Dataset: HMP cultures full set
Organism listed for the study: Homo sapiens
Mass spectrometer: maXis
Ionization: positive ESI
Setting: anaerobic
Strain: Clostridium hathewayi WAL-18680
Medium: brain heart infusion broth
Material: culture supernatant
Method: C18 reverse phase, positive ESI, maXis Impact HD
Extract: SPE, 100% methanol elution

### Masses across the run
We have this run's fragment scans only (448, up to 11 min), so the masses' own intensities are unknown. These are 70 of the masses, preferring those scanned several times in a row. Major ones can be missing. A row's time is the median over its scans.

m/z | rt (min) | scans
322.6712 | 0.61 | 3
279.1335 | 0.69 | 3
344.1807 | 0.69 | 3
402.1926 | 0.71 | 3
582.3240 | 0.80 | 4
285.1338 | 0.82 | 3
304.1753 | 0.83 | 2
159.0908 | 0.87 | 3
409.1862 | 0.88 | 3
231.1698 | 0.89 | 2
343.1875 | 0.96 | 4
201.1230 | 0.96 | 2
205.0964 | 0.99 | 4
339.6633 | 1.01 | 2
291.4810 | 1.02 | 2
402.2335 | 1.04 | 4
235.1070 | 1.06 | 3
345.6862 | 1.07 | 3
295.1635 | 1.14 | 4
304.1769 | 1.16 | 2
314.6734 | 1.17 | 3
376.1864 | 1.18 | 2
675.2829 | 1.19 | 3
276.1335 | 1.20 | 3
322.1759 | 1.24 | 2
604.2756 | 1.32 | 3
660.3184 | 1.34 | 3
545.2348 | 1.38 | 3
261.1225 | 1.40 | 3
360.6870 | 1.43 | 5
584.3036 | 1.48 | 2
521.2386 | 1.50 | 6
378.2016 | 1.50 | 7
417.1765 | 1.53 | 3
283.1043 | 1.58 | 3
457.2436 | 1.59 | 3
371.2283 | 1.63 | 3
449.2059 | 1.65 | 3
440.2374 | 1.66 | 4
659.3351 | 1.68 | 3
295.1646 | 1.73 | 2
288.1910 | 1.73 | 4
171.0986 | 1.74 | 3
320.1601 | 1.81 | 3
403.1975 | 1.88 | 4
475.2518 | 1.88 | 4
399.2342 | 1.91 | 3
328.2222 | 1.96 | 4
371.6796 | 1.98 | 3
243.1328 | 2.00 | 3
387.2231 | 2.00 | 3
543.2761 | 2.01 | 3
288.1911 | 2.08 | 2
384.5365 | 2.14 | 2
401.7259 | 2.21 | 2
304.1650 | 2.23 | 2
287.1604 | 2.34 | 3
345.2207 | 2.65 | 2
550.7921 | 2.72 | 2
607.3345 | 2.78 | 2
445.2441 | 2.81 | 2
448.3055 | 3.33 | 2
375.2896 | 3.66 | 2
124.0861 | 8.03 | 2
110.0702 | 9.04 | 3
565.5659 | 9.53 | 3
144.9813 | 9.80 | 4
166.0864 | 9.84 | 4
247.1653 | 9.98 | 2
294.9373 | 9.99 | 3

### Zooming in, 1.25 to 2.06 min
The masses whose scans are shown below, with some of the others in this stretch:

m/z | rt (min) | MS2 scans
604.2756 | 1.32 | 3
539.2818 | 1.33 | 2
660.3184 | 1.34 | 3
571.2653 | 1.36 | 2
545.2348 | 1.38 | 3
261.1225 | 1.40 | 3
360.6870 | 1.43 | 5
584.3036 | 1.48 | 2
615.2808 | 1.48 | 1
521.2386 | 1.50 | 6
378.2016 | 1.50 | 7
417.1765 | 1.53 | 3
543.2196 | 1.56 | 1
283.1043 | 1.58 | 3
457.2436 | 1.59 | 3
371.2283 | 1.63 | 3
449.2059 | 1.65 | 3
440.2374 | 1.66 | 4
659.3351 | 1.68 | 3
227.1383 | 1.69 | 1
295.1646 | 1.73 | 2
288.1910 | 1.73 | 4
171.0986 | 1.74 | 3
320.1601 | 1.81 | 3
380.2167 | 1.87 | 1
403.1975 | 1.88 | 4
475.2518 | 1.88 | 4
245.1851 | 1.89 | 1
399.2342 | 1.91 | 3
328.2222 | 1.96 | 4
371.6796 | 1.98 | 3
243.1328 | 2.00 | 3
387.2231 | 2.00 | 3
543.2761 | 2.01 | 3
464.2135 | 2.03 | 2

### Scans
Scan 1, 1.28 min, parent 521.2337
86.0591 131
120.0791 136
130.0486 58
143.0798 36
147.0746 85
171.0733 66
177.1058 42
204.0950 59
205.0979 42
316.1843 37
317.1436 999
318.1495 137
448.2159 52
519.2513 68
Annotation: Likely formula C23H32N6O8 ([M+H]+, ion C23H33N6O8+).
Assigned peaks:
- 448.2159 = C21H30N5O6+
- 317.1436 = C12H21N4O6+
- 205.0979 = C11H13N2O2+
- 130.0486 = C5H8NO3+
- 86.0591 = C4H8NO+
Chance of each structure for C23H32N6O8 [M+H]+:
- 21% NCC(=O)NC(Cc1ccccc1)C(=O)N1CC(O)CC1C(=O)NCC(=O)NC(CCC(N)=O)C(=O)O (in silico)
- 79% not listed

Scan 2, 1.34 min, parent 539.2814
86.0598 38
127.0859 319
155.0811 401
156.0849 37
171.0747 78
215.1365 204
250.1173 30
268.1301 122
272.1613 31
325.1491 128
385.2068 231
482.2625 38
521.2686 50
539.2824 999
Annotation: Likely formula C24H38N6O8 ([M+H]+, ion C24H39N6O8+).
Assigned peaks:
- 539.2824 = precursor
- 521.2686 = C24H37N6O7+
- 482.2625 = C22H36N5O7+
- 385.2068 = C17H29N4O6+
- 325.1491 = C14H21N4O5+
- 250.1173 = C12H16N3O3+
- 155.0811 = C7H11N2O2+
- 127.0859 = C6H11N2O+
- 86.0598 = C4H8NO+
Chance of each structure for C24H38N6O8 [M+H]+:
- 21% CC(C)C(NC(=O)C1CCCN1C(=O)CNC(=O)C1CC(O)CN1C(=O)C1CCCN1C(=O)CN)C(=O)O (in silico)
- 79% not listed

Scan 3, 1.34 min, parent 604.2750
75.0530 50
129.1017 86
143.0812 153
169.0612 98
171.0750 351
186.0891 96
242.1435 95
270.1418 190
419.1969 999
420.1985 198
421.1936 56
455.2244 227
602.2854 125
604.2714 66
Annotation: Likely formula C24H41N7O9S ([M+H]+, ion C24H42N7O9S+). Class: Carboxylic acids and derivatives.
Assigned peaks:
- 604.2714 = precursor
- 171.0750 = C7H11N2O3+
- 169.0612 = C7H9N2O3+
- 143.0812 = C6H11N2O2+
- 129.1017 = C6H13N2O+
Chance of each structure for C24H41N7O9S [M+H]+:
- 17% CSCCC(NC(=O)C(NC(=O)CNC(=O)C1CC(O)CN1C(=O)C(CCC(N)=O)NC(=O)CN)C(C)C)C(=O)O (in silico)
- 83% not listed

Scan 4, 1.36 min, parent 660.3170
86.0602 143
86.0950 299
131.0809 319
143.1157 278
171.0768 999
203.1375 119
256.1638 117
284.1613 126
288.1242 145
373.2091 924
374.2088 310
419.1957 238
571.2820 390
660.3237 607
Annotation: Likely formula C27H45N7O12 ([M+H]+, ion C27H46N7O12+).
Assigned peaks:
- 660.3237 = precursor
- 256.1638 = C12H22N3O3+
- 203.1375 = C9H19N2O3+
- 171.0768 = C7H11N2O3+
- 131.0809 = C5H11N2O2+
- 86.0950 = C5H12N+
- 86.0602 = C4H8NO+

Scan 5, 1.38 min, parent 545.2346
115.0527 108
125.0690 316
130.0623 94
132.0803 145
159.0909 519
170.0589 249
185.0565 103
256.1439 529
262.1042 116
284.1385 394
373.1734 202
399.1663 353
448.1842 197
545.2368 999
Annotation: Likely formula C25H32N6O8 ([M+H]+, ion C25H33N6O8+).
Assigned peaks:
- 545.2368 = precursor
- 399.1663 = C20H23N4O5+
- 284.1385 = C16H18N3O2+
- 256.1439 = C15H18N3O+
- 170.0589 = C11H8NO+
- 159.0909 = C10H11N2+
- 132.0803 = C9H10N+
- 115.0527 = C9H7+
Chance of each structure for C25H32N6O8 [M+H]+:
- 21% NC(=O)CCC(NC(=O)C(CC(=O)O)NC(=O)C(Cc1c[nH]c2ccccc12)NC(=O)C1CCCN1)C(=O)O (in silico)
- 79% not listed

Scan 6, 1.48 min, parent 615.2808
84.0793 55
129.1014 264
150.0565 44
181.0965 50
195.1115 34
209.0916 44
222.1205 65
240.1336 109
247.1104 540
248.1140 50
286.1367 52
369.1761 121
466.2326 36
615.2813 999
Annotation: Likely formula C26H42N6O9S ([M+H]+, ion C26H43N6O9S+). Class: Polypeptides.
Assigned peaks:
- 615.2813 = precursor
- 369.1761 = C16H25N4O6+
- 240.1336 = C11H18N3O3+
- 209.0916 = C10H13N2O3+
- 195.1115 = C10H15N2O2+
- 181.0965 = C9H13N2O2+
- 129.1014 = C6H13N2O+
- 84.0793 = C5H10N+
Chance of each structure for C26H42N6O9S [M+H]+:
- 23% CSCCC(NC(=O)C1CCCN1C(=O)C(CCC(=O)O)NC(=O)C(CCCCN)NC(=O)C1CCC(=O)N1)C(=O)O (in silico)
- 77% not listed

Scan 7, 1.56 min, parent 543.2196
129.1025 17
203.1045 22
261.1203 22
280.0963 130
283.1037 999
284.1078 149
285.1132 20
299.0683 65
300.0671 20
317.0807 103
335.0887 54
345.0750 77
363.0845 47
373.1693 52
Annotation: This mass peaks at the same time as that of scan 1, and the two masses fit one molecule, C23H32N6O8, as [M+H]+ there and [M+Na]+ here. From this scan alone: The ion is C28H32N4NaO6+. Class: Carboxylic acids and derivatives.
Assigned peaks:
- 317.0807 = C20H13O4+
- 280.0963 = C17H14NO3+

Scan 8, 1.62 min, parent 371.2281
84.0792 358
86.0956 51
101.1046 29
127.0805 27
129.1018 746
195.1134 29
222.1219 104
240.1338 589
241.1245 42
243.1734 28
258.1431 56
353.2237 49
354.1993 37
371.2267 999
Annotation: The ion is C17H31N4O5+.
Assigned peaks:
- 371.2267 = precursor
- 354.1993 = C17H28N3O5+
- 258.1431 = C11H20N3O4+
- 240.1338 = C11H18N3O3+
- 222.1219 = C11H16N3O2+
- 129.1018 = C6H13N2O+
- 86.0956 = C5H12N+
Chance of each structure:
- 6% Glu-Lys-Leu, CC(C)CC(NC(=O)C(CCCCN)NC(=O)C(N)CCC(=O)O)C(=O)O as [M+H-H2O]+
- 4% CC(C)CC(NC(=O)C(CCCCN)NC(=O)C1CCC(=O)N1)C(=O)O as [M+H]+ (in silico)
- 4% Glu-Lys-Ile, CCC(C)C(NC(=O)C(CCCCN)NC(=O)C(N)CCC(=O)O)C(=O)O as [M+H-H2O]+
- 86% not listed

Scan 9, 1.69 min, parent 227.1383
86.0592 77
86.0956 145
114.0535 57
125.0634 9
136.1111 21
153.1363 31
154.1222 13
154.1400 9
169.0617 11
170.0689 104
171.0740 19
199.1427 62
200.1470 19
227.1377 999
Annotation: Formula C11H18N2O3, ion [M+H]+. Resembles cyclo(L-Leu-L-4-Hyp) (CC(C)CC1NC(=O)C2CC(O)CN2C1=O) but not peak for peak; possibly an isomer.
Assigned peaks:
- 227.1377 = precursor
- 199.1427 = C10H19N2O2+
- 136.1111 = C9H14N+
- 114.0535 = C5H8NO2+
- 86.0956 = C5H12N+
- 86.0592 = C4H8NO+

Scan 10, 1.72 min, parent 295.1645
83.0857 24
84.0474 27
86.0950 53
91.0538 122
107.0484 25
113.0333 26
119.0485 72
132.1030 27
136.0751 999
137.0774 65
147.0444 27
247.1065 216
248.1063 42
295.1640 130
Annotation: Formula C15H22N2O4, ion [M+H]+. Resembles H-Tyr-Leu-OH (CC(C)CC(NC(=O)C(N)Cc1ccc(O)cc1)C(=O)O) but not peak for peak; possibly an isomer. Ambiguous: H-Tyr-Ile-OH (CCC(C)C(NC(=O)C(N)Cc1ccc(O)cc1)C(=O)O) fits too.
Assigned peaks:
- 295.1640 = precursor
- 147.0444 = C9H7O2+
- 136.0751 = C8H10NO+
- 119.0485 = C8H7O+
- 91.0538 = C7H7+
- 86.0950 = C5H12N+

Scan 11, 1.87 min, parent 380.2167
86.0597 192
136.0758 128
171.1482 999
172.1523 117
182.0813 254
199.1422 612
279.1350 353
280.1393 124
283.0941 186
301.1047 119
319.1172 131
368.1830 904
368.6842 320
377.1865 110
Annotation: Likely formula C19H29N3O5 ([M+H]+, ion C19H30N3O5+).
Assigned peaks:
- 199.1422 = C10H19N2O2+
- 182.0813 = C9H12NO3+
- 171.1482 = C9H19N2O+
- 136.0758 = C8H10NO+
- 86.0597 = C4H8NO+

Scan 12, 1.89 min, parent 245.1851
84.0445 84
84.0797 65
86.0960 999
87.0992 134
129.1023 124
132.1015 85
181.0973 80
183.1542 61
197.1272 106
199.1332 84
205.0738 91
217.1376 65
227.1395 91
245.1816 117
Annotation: Likely formula C12H24N2O3 ([M+H]+, ion C12H25N2O3+).
Assigned peaks:
- 199.1332 = C11H19O3+
- 197.1272 = C10H17N2O2+
- 132.1015 = C6H14NO2+
- 129.1023 = C6H13N2O+
- 86.0960 = C5H12N+
- 84.0797 = C5H10N+
- 84.0445 = C4H6NO+
Chance of each structure for C12H24N2O3 [M+H]+:
- 10% Leucylleucine, CC(C)CC(N)C(=O)NC(CC(C)C)C(=O)O
- 10% H-Leu-Ile-OH, CCC(C)C(NC(=O)C(N)CC(C)C)C(=O)O
- 4% H-Ile-Leu-OH, CCC(C)C(N)C(=O)NC(CC(C)C)C(=O)O
- 4% Isoleucylisoleucine, CCC(C)C(N)C(=O)NC(C(=O)O)C(C)CC
- 72% not listed

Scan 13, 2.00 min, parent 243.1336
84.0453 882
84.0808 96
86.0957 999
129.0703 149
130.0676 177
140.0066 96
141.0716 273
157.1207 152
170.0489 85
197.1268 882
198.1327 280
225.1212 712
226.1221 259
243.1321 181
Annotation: Likely formula C11H18N2O4 ([M+H]+, ion C11H19N2O4+).
Assigned peaks:
- 243.1321 = precursor
- 225.1212 = C11H17N2O3+
- 197.1268 = C10H17N2O2+
- 157.1207 = C9H17O2+
- 129.0703 = C10H9+
- 86.0957 = C5H12N+
- 84.0808 = C5H10N+
- 84.0453 = C4H6NO+
Chance of each structure for C11H18N2O4 [M+H]+:
- 38% CC(C)CC1NC(=O)C(CCC(=O)O)NC1=O
- 6% Pyroglutamylleucine, CC(C)CC(NC(=O)C1CCC(=O)N1)C(=O)O
- 6% 3-(5-butan-2-yl-3,6-dioxopiperazin-2-yl)propanoic acid, CCC(C)C1NC(=O)C(CCC(=O)O)NC1=O
- 50% not listed

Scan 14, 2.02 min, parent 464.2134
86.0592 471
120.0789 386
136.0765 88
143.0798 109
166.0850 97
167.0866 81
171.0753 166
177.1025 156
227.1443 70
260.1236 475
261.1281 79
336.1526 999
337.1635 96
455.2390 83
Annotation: Likely formula C21H29N5O7 ([M+H]+, ion C21H30N5O7+).
Assigned peaks:
- 260.1236 = C10H18N3O5+
- 177.1025 = C10H13N2O+
- 171.0753 = C7H11N2O3+
- 166.0850 = C9H12NO2+
- 136.0765 = C8H10NO+
- 86.0592 = C4H8NO+
Chance of each structure for C21H29N5O7 [M+H]+:
- 11% CC(NC(=O)CN)C(=O)N1CC(O)CC1C(=O)NCC(=O)NC(Cc1ccccc1)C(=O)O (in silico)
- 89% not listed

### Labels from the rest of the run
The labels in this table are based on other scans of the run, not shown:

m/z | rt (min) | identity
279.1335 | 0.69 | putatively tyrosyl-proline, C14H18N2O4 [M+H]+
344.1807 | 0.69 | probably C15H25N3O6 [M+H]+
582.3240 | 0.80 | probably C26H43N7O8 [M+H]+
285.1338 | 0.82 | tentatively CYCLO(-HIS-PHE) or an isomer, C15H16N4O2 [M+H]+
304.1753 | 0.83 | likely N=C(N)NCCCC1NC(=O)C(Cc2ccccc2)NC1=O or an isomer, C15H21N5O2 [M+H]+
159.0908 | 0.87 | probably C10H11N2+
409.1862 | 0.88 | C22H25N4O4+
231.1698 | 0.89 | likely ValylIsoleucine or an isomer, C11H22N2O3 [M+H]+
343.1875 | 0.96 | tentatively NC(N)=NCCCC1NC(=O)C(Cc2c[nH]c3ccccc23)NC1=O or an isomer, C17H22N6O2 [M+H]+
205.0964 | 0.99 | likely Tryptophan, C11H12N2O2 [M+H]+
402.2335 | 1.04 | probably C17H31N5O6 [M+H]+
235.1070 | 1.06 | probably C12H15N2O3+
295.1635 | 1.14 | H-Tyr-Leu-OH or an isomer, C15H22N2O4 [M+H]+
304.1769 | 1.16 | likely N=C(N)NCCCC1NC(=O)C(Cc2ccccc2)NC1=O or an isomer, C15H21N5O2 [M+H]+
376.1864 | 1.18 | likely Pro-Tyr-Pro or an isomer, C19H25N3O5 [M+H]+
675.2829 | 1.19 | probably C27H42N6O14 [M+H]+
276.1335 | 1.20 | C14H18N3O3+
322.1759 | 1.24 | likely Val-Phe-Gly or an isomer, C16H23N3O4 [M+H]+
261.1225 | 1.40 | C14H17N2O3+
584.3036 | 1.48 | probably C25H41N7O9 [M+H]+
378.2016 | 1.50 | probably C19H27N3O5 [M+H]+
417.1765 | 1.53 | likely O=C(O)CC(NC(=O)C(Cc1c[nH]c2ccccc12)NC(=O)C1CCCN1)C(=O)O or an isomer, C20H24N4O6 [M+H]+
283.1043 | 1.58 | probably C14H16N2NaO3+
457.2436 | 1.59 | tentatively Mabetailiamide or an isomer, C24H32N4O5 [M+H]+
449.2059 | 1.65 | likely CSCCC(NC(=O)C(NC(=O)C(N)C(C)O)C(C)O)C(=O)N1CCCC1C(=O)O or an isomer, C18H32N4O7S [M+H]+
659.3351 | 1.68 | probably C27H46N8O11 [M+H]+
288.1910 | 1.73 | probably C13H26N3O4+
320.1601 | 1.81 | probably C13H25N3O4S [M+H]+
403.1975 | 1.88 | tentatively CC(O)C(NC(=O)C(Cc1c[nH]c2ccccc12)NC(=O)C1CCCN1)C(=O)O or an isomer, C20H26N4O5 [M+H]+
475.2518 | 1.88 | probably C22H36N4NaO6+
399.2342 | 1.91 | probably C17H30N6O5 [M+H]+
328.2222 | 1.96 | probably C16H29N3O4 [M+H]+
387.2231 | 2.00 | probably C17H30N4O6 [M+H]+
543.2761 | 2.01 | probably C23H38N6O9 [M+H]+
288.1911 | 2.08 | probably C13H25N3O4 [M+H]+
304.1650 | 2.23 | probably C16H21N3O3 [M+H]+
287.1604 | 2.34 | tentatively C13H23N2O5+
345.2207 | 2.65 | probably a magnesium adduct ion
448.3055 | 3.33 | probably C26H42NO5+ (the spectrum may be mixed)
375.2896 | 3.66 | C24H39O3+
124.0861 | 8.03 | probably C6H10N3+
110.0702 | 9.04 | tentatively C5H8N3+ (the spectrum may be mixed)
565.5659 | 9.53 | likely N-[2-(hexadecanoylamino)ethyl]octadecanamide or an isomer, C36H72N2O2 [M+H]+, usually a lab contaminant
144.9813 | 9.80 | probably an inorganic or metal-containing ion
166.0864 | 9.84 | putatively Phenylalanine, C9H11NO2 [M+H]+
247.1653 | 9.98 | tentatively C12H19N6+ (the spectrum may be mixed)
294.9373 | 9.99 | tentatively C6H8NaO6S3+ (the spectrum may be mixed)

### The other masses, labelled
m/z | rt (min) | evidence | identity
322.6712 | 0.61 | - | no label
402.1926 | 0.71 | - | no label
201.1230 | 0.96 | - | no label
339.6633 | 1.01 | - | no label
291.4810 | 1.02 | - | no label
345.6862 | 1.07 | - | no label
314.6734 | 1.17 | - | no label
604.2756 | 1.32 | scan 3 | probably C24H41N7O9S [M+H]+
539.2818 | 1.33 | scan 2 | probably C24H38N6O8 [M+H]+
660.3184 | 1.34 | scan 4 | probably C27H45N7O12 [M+H]+
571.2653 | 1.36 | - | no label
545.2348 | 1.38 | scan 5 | probably C25H32N6O8 [M+H]+
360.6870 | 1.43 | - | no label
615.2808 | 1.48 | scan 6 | probably C26H42N6O9S [M+H]+
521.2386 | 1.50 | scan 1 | probably C23H32N6O8 [M+H]+
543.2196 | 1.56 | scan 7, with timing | C28H32N4NaO6+, though it may just be [M+Na]+ of the molecule that gives 521.2386 (C23H32N6O8)
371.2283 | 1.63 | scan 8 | C17H31N4O5+
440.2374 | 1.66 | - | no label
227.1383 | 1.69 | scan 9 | tentatively cyclo(L-Leu-L-4-Hyp) or an isomer, C11H18N2O3 [M+H]+
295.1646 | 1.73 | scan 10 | tentatively H-Tyr-Leu-OH or an isomer, C15H22N2O4 [M+H]+
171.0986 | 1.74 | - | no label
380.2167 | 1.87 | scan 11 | probably C19H29N3O5 [M+H]+
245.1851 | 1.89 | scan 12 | probably C12H24N2O3 [M+H]+
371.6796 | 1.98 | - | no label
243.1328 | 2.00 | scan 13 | probably C11H18N2O4 [M+H]+
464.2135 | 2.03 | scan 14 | probably C21H29N5O7 [M+H]+
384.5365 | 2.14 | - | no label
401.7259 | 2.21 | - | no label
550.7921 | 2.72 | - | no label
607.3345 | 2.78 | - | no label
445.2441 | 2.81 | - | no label